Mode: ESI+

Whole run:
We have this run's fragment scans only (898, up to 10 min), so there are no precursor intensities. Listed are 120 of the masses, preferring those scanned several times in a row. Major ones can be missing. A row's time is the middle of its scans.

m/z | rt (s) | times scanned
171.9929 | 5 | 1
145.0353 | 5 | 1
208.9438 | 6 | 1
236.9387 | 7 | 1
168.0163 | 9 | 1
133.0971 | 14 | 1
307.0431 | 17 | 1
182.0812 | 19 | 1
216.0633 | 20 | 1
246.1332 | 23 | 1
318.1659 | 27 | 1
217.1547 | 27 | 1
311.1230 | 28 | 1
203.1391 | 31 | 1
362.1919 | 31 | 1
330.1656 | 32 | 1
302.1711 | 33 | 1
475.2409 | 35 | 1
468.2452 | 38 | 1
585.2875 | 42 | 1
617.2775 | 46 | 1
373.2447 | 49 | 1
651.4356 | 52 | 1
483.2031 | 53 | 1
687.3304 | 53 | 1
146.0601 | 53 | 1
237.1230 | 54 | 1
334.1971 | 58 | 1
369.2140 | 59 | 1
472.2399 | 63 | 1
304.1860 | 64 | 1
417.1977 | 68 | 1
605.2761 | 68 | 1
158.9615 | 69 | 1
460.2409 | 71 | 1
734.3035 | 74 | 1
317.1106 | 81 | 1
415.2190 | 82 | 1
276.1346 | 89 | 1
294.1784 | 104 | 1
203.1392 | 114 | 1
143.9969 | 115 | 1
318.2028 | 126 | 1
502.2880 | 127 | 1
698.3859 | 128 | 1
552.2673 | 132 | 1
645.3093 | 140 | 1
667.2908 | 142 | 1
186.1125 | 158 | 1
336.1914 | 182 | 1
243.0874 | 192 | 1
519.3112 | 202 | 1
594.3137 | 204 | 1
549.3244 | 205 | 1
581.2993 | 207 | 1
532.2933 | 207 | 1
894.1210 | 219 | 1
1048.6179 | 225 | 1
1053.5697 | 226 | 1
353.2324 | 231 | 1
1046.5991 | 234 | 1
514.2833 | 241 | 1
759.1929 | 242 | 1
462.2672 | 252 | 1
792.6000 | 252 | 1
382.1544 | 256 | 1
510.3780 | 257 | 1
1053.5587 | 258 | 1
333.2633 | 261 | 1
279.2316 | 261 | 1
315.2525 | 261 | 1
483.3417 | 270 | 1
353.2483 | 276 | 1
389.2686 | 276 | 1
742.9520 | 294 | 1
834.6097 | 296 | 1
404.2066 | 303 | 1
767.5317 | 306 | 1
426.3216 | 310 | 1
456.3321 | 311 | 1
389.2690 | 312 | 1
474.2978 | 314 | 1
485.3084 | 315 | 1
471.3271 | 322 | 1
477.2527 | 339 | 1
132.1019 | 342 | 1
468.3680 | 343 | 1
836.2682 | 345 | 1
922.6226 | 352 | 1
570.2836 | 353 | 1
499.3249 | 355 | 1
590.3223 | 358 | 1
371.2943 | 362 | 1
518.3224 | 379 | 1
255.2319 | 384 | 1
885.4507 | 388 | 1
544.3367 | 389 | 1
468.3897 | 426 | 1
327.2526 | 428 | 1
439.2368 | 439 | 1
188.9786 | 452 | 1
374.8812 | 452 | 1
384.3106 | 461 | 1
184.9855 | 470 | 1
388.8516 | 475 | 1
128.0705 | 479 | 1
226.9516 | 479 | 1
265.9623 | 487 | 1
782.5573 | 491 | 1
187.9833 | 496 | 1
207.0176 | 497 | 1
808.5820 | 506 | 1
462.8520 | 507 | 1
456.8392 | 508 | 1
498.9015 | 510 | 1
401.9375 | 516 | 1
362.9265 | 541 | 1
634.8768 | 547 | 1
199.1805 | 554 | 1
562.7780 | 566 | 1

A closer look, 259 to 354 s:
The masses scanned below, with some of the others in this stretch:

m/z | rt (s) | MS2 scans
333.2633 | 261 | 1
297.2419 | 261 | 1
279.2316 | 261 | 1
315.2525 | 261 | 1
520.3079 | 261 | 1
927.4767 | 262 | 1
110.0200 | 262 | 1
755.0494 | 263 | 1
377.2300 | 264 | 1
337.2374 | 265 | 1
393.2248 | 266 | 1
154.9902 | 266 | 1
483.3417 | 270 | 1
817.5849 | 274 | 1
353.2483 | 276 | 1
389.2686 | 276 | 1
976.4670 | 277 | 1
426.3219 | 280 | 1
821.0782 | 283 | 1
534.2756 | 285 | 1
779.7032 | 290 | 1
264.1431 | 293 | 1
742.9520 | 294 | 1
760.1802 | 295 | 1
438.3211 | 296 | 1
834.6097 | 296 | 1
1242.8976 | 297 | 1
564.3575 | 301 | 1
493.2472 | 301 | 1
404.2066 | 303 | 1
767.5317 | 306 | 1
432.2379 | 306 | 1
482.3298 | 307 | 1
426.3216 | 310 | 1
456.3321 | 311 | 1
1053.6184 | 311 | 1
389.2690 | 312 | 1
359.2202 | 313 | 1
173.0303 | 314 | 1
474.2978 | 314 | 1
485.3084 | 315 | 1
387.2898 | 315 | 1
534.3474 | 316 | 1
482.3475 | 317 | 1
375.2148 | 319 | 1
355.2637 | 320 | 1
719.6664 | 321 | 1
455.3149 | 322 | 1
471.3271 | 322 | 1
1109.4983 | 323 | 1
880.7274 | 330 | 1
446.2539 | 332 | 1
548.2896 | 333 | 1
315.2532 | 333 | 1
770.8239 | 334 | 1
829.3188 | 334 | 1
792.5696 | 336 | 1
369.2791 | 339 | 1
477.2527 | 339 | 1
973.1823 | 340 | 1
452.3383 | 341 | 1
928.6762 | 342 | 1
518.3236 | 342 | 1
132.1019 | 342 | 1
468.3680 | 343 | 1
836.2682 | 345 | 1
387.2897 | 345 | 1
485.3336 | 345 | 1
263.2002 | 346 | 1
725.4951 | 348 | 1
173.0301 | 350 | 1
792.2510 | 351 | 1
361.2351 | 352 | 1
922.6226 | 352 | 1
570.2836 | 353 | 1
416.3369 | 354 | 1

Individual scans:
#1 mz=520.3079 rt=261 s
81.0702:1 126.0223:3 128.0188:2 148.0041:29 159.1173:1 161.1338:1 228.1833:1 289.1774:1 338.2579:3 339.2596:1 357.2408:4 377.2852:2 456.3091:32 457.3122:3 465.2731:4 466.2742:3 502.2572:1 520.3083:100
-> Tentative composition C27H47NNaO5S+. This scan alone may not settle the call.
Assigned peaks: 520.3083: precursor | 456.3091: C26H43NNaO4+ loss of CH4OS | 377.2852: C22H42NaOS+ | 357.2408: C21H34NaO3+ | 338.2579: C22H35NaO+• | 289.1774: C16H26NaO3+ | 126.0223: C2H8NO3S+ | 81.0702: C6H9+

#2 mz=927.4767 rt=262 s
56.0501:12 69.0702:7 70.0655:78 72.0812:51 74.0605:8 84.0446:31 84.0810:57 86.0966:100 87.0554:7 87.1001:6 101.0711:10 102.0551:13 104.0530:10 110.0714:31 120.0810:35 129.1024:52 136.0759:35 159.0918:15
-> Small ions: 159.0918 C10H11N2+, 136.0759 C8H10NO+, 129.1024 C6H13N2O+, 120.0810 C8H10N+, 110.0714 C5H8N3+, 102.0551 C4H8NO2+, 101.0711 C4H9N2O+, 87.0554 C3H7N2O+, 86.0966 C5H12N+, 84.0810 C5H10N+, 84.0446 C4H6NO+, 74.0605 C3H8NO+, 72.0812 C4H10N+, 70.0655 C4H8N+, 69.0702 C5H9+, 56.0501 C3H6N+.

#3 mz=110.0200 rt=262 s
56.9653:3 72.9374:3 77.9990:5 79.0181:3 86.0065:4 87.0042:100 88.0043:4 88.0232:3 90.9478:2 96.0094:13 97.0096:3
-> Likely inorganic or metal-containing ion. This scan alone may not settle the call.

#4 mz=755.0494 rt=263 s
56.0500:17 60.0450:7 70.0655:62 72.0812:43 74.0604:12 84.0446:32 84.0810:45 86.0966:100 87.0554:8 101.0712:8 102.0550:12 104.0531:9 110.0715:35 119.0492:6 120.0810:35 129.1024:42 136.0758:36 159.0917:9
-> Small ions: 159.0917 C10H11N2+, 136.0758 C8H10NO+, 129.1024 C6H13N2O+, 120.0810 C8H10N+, 110.0715 C5H8N3+, 102.0550 C4H8NO2+, 101.0712 C4H9N2O+, 87.0554 C3H7N2O+, 86.0966 C5H12N+, 84.0810 C5H10N+, 84.0446 C4H6NO+, 74.0604 C3H8NO+, 72.0812 C4H10N+, 70.0655 C4H8N+, 60.0450 C2H6NO+, 56.0500 C3H6N+.

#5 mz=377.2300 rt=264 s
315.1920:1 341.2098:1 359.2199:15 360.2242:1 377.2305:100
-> Tentatively dinoprost, CCCCCC(O)C=CC1C(O)CC(O)C1CC=CCCCC(=O)O (C20H34O5, [M+Na]+).
Assigned peaks: 377.2305: precursor | 359.2199: C20H32NaO4+ loss of H2O | 315.1920: C18H28NaO3+ loss of C2H6O2
Ranked candidates for C20H34O5 [M+Na]+: dinoprost, CCCCCC(O)C=CC1C(O)CC(O)C1CC=CCCCC(=O)O (68%) | 5-F2c-IsoP, CCCCCC=CCC1C(O)CC(O)C1C=CC(O)CCCC(=O)O (5%) | CCCCCC1C(=O)CC(O)C1C=CC(O)CCCCCCC(=O)O (4%) | CCC(O)C=CC1C(O)CC(O)C1CC=CCCCCCCC(=O)O (4%) | none of these (19%)

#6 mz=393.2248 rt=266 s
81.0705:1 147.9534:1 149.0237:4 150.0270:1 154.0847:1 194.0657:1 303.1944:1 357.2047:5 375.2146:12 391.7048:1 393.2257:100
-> Likely formula C20H34O6 ([M+Na]+, ion C20H34NaO6+). This scan alone may not settle the call.
Assigned peaks: 393.2257: precursor | 375.2146: C20H32NaO5+ loss of H2O | 303.1944: C17H28NaO3+ loss of C3H6O3 | 149.0237: C8H5O3+ | 81.0705: C6H9+

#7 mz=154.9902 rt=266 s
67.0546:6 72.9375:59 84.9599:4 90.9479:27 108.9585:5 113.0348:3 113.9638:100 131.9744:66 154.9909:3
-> Likely inorganic or metal-containing ion.

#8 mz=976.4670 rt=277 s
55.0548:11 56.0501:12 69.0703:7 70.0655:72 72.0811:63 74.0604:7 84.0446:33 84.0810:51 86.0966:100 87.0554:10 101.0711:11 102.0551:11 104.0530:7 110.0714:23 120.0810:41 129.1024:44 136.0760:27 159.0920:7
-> Small ions: 159.0920 C10H11N2+, 136.0760 C8H10NO+, 129.1024 C6H13N2O+, 120.0810 C8H10N+, 110.0714 C5H8N3+, 102.0551 C4H8NO2+, 101.0711 C4H9N2O+, 87.0554 C3H7N2O+, 86.0966 C5H12N+, 84.0810 C5H10N+, 84.0446 C4H6NO+, 74.0604 C3H8NO+, 72.0811 C4H10N+, 70.0655 C4H8N+, 69.0703 C5H9+, 56.0501 C3H6N+, 55.0548 C4H7+.

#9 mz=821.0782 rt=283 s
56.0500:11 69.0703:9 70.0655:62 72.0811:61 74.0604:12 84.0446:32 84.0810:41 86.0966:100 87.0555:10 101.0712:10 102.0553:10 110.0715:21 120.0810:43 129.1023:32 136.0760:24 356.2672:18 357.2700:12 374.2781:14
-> Small ions: 136.0760 C8H10NO+, 129.1023 C6H13N2O+, 120.0810 C8H10N+, 110.0715 C5H8N3+, 102.0553 C4H8NO2+, 101.0712 C4H9N2O+, 87.0555 C3H7N2O+, 86.0966 C5H12N+, 84.0810 C5H10N+, 84.0446 C4H6NO+, 74.0604 C3H8NO+, 72.0811 C4H10N+, 70.0655 C4H8N+, 69.0703 C5H9+, 56.0500 C3H6N+.

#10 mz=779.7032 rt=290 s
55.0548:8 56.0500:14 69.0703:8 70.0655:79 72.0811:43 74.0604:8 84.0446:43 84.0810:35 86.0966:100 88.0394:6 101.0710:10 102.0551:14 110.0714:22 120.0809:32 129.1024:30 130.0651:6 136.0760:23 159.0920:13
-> Small ions: 159.0920 C10H11N2+, 136.0760 C8H10NO+, 130.0651 C9H8N+, 129.1024 C6H13N2O+, 120.0809 C8H10N+, 110.0714 C5H8N3+, 102.0551 C4H8NO2+, 101.0710 C4H9N2O+, 88.0394 C3H6NO2+, 86.0966 C5H12N+, 84.0810 C5H10N+, 84.0446 C4H6NO+, 74.0604 C3H8NO+, 72.0811 C4H10N+, 70.0655 C4H8N+, 69.0703 C5H9+, 56.0500 C3H6N+, 55.0548 C4H7+.

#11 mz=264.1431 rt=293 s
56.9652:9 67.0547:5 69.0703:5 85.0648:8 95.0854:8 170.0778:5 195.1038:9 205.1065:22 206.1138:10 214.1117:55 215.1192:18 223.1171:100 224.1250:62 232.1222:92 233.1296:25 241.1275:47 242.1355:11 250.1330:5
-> Small ions: 95.0854 C7H11+, 85.0648 C5H9O+, 69.0703 C5H9+, 67.0547 C5H7+.

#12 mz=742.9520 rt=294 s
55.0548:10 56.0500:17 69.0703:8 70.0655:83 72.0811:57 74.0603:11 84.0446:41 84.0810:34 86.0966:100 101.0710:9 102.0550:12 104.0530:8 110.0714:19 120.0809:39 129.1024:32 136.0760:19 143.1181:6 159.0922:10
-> Small ions: 159.0922 C10H11N2+, 143.1181 C7H15N2O+, 136.0760 C8H10NO+, 129.1024 C6H13N2O+, 120.0809 C8H10N+, 110.0714 C5H8N3+, 102.0550 C4H8NO2+, 101.0710 C4H9N2O+, 86.0966 C5H12N+, 84.0810 C5H10N+, 84.0446 C4H6NO+, 74.0603 C3H8NO+, 72.0811 C4H10N+, 70.0655 C4H8N+, 69.0703 C5H9+, 56.0500 C3H6N+, 55.0548 C4H7+.

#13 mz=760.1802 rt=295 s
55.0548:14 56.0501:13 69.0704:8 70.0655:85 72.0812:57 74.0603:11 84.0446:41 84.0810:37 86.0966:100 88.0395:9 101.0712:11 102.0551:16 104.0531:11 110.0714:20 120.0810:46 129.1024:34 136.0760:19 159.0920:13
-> Small ions: 159.0920 C10H11N2+, 136.0760 C8H10NO+, 129.1024 C6H13N2O+, 120.0810 C8H10N+, 110.0714 C5H8N3+, 102.0551 C4H8NO2+, 101.0712 C4H9N2O+, 88.0395 C3H6NO2+, 86.0966 C5H12N+, 84.0810 C5H10N+, 84.0446 C4H6NO+, 74.0603 C3H8NO+, 72.0812 C4H10N+, 70.0655 C4H8N+, 69.0704 C5H9+, 56.0501 C3H6N+, 55.0548 C4H7+.

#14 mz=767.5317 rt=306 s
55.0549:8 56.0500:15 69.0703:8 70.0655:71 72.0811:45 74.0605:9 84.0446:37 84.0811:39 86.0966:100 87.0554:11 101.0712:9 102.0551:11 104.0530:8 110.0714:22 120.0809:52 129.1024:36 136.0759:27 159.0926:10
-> Small ions: 159.0926 C10H11N2+, 136.0759 C8H10NO+, 129.1024 C6H13N2O+, 120.0809 C8H10N+, 110.0714 C5H8N3+, 102.0551 C4H8NO2+, 101.0712 C4H9N2O+, 87.0554 C3H7N2O+, 86.0966 C5H12N+, 84.0811 C5H10N+, 84.0446 C4H6NO+, 74.0605 C3H8NO+, 72.0811 C4H10N+, 70.0655 C4H8N+, 69.0703 C5H9+, 56.0500 C3H6N+, 55.0549 C4H7+.

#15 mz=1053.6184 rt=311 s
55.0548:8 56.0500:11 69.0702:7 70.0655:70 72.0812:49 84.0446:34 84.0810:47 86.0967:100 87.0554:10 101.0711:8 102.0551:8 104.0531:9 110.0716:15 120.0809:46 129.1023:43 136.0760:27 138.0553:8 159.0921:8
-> Small ions: 159.0921 C10H11N2+, 138.0553 C7H8NO2+, 136.0760 C8H10NO+, 129.1023 C6H13N2O+, 120.0809 C8H10N+, 110.0716 C5H8N3+, 102.0551 C4H8NO2+, 101.0711 C4H9N2O+, 87.0554 C3H7N2O+, 86.0967 C5H12N+, 84.0810 C5H10N+, 84.0446 C4H6NO+, 72.0812 C4H10N+, 70.0655 C4H8N+, 69.0702 C5H9+, 56.0500 C3H6N+, 55.0548 C4H7+.

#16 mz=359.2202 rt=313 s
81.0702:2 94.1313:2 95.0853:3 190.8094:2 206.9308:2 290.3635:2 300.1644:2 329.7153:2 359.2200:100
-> Tentative composition C22H31O4+. This scan alone may not settle the call.

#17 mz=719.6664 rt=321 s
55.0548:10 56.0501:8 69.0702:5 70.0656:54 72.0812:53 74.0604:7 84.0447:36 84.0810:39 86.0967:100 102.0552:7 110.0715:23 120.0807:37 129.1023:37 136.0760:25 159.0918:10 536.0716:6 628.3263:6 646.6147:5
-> Tentative formulas, best first: C45H87N2O4+ 0.51. If C45H87N2O4+: fragment formulas: 646.6147 C42H80NO3+, 159.0918 C10H11N2+, 136.0760 C8H10NO+, 129.1023 C6H13N2O+, 120.0807 C8H10N+, 102.0552 C4H8NO2+, 86.0967 C5H12N+, 84.0810 C5H10N+, 84.0447 C4H6NO+, 74.0604 C3H8NO+, 72.0812 C4H10N+, 70.0656 C4H8N+, 69.0702 C5H9+, 56.0501 C3H6N+, 55.0548 C4H7+.

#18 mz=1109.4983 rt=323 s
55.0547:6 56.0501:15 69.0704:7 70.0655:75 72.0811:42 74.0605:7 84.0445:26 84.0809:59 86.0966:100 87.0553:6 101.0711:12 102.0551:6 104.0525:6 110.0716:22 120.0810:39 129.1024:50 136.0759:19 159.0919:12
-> Small ions: 159.0919 C10H11N2+, 136.0759 C8H10NO+, 129.1024 C6H13N2O+, 120.0810 C8H10N+, 110.0716 C5H8N3+, 102.0551 C4H8NO2+, 101.0711 C4H9N2O+, 87.0553 C3H7N2O+, 86.0966 C5H12N+, 84.0809 C5H10N+, 84.0445 C4H6NO+, 74.0605 C3H8NO+, 72.0811 C4H10N+, 70.0655 C4H8N+, 69.0704 C5H9+, 56.0501 C3H6N+, 55.0547 C4H7+.

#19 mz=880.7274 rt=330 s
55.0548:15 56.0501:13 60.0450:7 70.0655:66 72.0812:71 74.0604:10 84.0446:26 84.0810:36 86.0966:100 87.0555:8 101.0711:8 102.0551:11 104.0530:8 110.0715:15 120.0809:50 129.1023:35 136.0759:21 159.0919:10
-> Small ions: 159.0919 C10H11N2+, 136.0759 C8H10NO+, 129.1023 C6H13N2O+, 120.0809 C8H10N+, 110.0715 C5H8N3+, 102.0551 C4H8NO2+, 101.0711 C4H9N2O+, 87.0555 C3H7N2O+, 86.0966 C5H12N+, 84.0810 C5H10N+, 84.0446 C4H6NO+, 74.0604 C3H8NO+, 72.0812 C4H10N+, 70.0655 C4H8N+, 60.0450 C2H6NO+, 56.0501 C3H6N+, 55.0548 C4H7+.

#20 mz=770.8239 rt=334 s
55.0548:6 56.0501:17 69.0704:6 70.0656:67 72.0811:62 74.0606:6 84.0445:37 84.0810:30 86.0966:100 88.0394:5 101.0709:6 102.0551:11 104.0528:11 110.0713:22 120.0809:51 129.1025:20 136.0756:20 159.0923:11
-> Small ions: 159.0923 C10H11N2+, 129.1025 C6H13N2O+, 120.0809 C8H10N+, 110.0713 C5H8N3+, 102.0551 C4H8NO2+, 101.0709 C4H9N2O+, 86.0966 C5H12N+, 84.0810 C5H10N+, 84.0445 C4H6NO+, 74.0606 C3H8NO+, 72.0811 C4H10N+, 70.0656 C4H8N+, 69.0704 C5H9+, 56.0501 C3H6N+, 55.0548 C4H7+.

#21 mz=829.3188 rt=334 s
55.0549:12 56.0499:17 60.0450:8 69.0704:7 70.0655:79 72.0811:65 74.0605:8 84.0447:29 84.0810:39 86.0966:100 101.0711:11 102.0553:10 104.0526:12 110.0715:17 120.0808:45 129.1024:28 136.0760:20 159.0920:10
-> Small ions: 159.0920 C10H11N2+, 136.0760 C8H10NO+, 129.1024 C6H13N2O+, 120.0808 C8H10N+, 110.0715 C5H8N3+, 102.0553 C4H8NO2+, 101.0711 C4H9N2O+, 86.0966 C5H12N+, 84.0810 C5H10N+, 84.0447 C4H6NO+, 74.0605 C3H8NO+, 72.0811 C4H10N+, 70.0655 C4H8N+, 69.0704 C5H9+, 60.0450 C2H6NO+, 56.0499 C3H6N+, 55.0549 C4H7+.

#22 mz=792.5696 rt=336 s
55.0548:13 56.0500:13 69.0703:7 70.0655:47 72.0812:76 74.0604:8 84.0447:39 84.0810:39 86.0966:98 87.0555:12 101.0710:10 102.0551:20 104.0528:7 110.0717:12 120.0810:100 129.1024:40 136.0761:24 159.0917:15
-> Small ions: 159.0917 C10H11N2+, 136.0761 C8H10NO+, 129.1024 C6H13N2O+, 120.0810 C8H10N+, 102.0551 C4H8NO2+, 101.0710 C4H9N2O+, 87.0555 C3H7N2O+, 86.0966 C5H12N+, 84.0810 C5H10N+, 84.0447 C4H6NO+, 74.0604 C3H8NO+, 72.0812 C4H10N+, 70.0655 C4H8N+, 69.0703 C5H9+, 56.0500 C3H6N+, 55.0548 C4H7+.

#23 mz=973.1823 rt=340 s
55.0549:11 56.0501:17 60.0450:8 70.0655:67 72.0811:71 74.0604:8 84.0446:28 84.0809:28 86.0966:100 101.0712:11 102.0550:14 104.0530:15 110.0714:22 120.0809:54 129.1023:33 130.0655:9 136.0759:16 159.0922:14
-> Small ions: 159.0922 C10H11N2+, 136.0759 C8H10NO+, 130.0655 C9H8N+, 129.1023 C6H13N2O+, 120.0809 C8H10N+, 110.0714 C5H8N3+, 102.0550 C4H8NO2+, 101.0712 C4H9N2O+, 86.0966 C5H12N+, 84.0809 C5H10N+, 84.0446 C4H6NO+, 74.0604 C3H8NO+, 72.0811 C4H10N+, 70.0655 C4H8N+, 60.0450 C2H6NO+, 56.0501 C3H6N+, 55.0549 C4H7+.

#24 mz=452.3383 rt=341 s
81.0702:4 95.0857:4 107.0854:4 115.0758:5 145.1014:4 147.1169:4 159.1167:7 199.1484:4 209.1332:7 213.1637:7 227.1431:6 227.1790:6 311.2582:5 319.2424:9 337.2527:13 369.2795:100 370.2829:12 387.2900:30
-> Tentative composition C26H46NO5+.
Assigned peaks: 387.2900: C25H39O3+ | 369.2795: C25H37O2+ | 337.2527: C24H33O+ | 319.2424: C24H31+ | 311.2582: C19H35O3+ | 227.1790: C17H23+ | 227.1431: C16H19O+ | 213.1637: C16H21+ | 209.1332: C16H17+ | 159.1167: C12H15+ | 115.0758: C6H11O2+ | 107.0854: C8H11+ | 95.0857: C7H11+ | 81.0702: C6H9+
Ranked candidates for C26H42O5 [M+NH4]+: COC(=O)CCC(C)C1CCC2C3CCC4CC(OC=O)CCC4(C)C3CC(O)C12C (19%) | COC(=O)CCC(C)C1CCC2C3C(O)CC4CC(C=O)CCC4(C)C3CC(O)C12C (in silico) (3%) | none of these (78%)

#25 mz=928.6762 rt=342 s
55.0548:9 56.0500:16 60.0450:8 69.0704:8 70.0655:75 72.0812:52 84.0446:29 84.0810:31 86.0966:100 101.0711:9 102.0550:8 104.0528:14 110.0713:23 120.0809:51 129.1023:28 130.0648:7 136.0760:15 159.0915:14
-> Small ions: 159.0915 C10H11N2+, 136.0760 C8H10NO+, 130.0648 C9H8N+, 129.1023 C6H13N2O+, 120.0809 C8H10N+, 110.0713 C5H8N3+, 102.0550 C4H8NO2+, 101.0711 C4H9N2O+, 86.0966 C5H12N+, 84.0810 C5H10N+, 84.0446 C4H6NO+, 72.0812 C4H10N+, 70.0655 C4H8N+, 69.0704 C5H9+, 60.0450 C2H6NO+, 56.0500 C3H6N+, 55.0548 C4H7+.

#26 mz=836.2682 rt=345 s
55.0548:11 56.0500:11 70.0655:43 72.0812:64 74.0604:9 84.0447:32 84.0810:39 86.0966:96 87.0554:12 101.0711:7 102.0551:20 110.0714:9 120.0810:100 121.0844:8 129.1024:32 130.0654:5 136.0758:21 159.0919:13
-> Small ions: 159.0919 C10H11N2+, 136.0758 C8H10NO+, 130.0654 C9H8N+, 129.1024 C6H13N2O+, 120.0810 C8H10N+, 110.0714 C5H8N3+, 102.0551 C4H8NO2+, 101.0711 C4H9N2O+, 87.0554 C3H7N2O+, 86.0966 C5H12N+, 84.0810 C5H10N+, 84.0447 C4H6NO+, 74.0604 C3H8NO+, 72.0812 C4H10N+, 70.0655 C4H8N+, 56.0500 C3H6N+, 55.0548 C4H7+.

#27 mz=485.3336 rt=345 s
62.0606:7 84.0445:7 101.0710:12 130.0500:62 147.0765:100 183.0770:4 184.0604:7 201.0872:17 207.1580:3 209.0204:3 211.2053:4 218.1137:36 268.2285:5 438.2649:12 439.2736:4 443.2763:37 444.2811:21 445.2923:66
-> Likely formula C24H44N4O6 ([M+H]+, ion C24H45N4O6+). Likely class: Carboxylic acids and derivatives. This scan alone may not settle the call.
Assigned peaks: 268.2285: C16H30NO2+ | 218.1137: C8H16N3O4+ | 211.2053: C14H27O+ | 201.0872: C8H13N2O4+ | 184.0604: C8H10NO4+ | 147.0765: C5H11N2O3+ | 130.0500: C5H8NO3+ | 101.0710: C4H9N2O+ | 84.0445: C4H6NO+ | 62.0606: C2H8NO+
Ranked candidates for C24H44N4O6 [M+H]+: CCCCCCCCCCCCCC(=O)NCC(=O)NC(C)C(=O)NC(CCC(N)=O)C(=O)O (40%) | none of these (60%)

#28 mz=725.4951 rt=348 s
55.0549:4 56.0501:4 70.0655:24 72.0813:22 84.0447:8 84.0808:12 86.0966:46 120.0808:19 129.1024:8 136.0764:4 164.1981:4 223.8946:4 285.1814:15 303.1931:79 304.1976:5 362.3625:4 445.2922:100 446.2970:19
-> Small ions: 129.1024 C6H13N2O+, 120.0808 C8H10N+, 86.0966 C5H12N+, 84.0808 C5H10N+, 84.0447 C4H6NO+, 72.0813 C4H10N+, 70.0655 C4H8N+.

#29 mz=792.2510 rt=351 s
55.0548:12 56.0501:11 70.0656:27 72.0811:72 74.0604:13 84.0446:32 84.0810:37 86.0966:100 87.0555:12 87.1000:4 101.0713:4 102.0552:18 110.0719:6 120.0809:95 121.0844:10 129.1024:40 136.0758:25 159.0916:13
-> Small ions: 159.0916 C10H11N2+, 136.0758 C8H10NO+, 129.1024 C6H13N2O+, 120.0809 C8H10N+, 102.0552 C4H8NO2+, 87.0555 C3H7N2O+, 86.0966 C5H12N+, 84.0810 C5H10N+, 84.0446 C4H6NO+, 74.0604 C3H8NO+, 72.0811 C4H10N+, 70.0656 C4H8N+, 56.0501 C3H6N+, 55.0548 C4H7+.

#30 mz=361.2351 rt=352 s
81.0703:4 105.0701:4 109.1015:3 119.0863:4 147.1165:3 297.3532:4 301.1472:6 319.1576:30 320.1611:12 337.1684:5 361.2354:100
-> The ion is C20H34NaO4+. This ion alone may not settle the call.

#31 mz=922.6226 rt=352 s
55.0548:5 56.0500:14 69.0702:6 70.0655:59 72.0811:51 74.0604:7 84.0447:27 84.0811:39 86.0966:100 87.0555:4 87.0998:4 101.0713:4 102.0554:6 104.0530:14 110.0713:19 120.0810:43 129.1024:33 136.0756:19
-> Small ions: 129.1024 C6H13N2O+, 120.0810 C8H10N+, 110.0713 C5H8N3+, 102.0554 C4H8NO2+, 86.0966 C5H12N+, 84.0811 C5H10N+, 84.0447 C4H6NO+, 74.0604 C3H8NO+, 72.0811 C4H10N+, 70.0655 C4H8N+, 69.0702 C5H9+, 56.0500 C3H6N+, 55.0548 C4H7+.

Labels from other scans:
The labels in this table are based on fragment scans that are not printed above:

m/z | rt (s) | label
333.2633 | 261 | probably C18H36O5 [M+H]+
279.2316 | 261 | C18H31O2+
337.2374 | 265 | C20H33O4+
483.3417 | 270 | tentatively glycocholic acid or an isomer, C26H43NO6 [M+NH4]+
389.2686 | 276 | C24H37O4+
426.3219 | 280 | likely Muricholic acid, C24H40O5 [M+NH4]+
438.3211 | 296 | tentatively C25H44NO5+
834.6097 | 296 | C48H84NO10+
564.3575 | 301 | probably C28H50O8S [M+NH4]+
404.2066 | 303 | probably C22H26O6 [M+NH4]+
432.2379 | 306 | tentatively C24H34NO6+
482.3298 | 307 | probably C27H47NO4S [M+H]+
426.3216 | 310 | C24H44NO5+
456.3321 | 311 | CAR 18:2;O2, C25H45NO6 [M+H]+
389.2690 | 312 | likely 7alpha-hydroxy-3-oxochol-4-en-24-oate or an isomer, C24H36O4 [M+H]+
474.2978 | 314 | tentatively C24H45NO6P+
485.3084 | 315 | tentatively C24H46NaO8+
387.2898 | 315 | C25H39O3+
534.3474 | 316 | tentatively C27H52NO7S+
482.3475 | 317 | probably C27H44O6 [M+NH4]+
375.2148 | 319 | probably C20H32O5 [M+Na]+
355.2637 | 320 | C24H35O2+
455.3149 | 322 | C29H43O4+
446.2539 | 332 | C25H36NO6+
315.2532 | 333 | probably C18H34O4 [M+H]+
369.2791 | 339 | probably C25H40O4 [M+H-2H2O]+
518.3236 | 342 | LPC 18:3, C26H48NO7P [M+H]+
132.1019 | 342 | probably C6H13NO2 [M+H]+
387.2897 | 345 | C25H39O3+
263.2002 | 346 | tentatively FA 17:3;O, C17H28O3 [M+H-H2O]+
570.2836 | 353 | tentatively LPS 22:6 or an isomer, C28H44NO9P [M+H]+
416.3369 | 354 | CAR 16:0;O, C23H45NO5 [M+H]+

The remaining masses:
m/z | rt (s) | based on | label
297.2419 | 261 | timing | probably [M+H-2H2O]+ of the molecule that gives 333.2633 (C18H36O5)
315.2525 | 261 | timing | probably [M+H-H2O]+ of the molecule that gives 333.2633 (C18H36O5)
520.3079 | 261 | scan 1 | tentatively C27H47NNaO5S+
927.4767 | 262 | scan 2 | unknown
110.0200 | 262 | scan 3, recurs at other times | probably an inorganic or metal-containing ion (perhaps background, or a peak's tail)
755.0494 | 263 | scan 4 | unknown
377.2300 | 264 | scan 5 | tentatively dinoprost, C20H34O5 [M+Na]+
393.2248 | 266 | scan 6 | probably C20H34O6 [M+Na]+
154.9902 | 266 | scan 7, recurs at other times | probably an inorganic or metal-containing ion (perhaps background, or a peak's tail)
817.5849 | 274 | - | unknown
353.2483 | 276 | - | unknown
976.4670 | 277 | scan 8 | unknown
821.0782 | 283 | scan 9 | unknown
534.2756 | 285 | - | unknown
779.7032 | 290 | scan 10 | unknown
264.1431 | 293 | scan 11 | unknown
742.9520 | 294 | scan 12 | unknown
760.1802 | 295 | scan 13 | unknown
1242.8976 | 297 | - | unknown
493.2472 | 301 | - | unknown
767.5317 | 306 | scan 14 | unknown
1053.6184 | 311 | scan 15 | unknown
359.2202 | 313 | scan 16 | tentatively C22H31O4+
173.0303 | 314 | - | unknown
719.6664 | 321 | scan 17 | unknown
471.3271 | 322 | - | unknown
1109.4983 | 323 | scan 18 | unknown
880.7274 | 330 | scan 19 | unknown
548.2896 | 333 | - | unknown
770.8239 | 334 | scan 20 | unknown
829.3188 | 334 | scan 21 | unknown
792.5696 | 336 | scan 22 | unknown
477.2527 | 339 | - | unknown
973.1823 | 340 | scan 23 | unknown
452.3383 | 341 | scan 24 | tentatively C26H46NO5+
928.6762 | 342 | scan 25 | unknown
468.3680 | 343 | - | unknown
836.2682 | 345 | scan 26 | unknown
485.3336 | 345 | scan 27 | probably C24H44N4O6 [M+H]+
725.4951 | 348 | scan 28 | unknown
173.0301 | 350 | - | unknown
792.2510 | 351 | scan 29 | unknown
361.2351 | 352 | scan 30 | probably C20H34NaO4+
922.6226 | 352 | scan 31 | unknown

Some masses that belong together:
- At 261 s, 3 masses probably come from one molecule, C18H36O5: 333.2633 [M+H]+, 315.2525 [M+H-H2O]+ and 297.2419 [M+H-2H2O]+.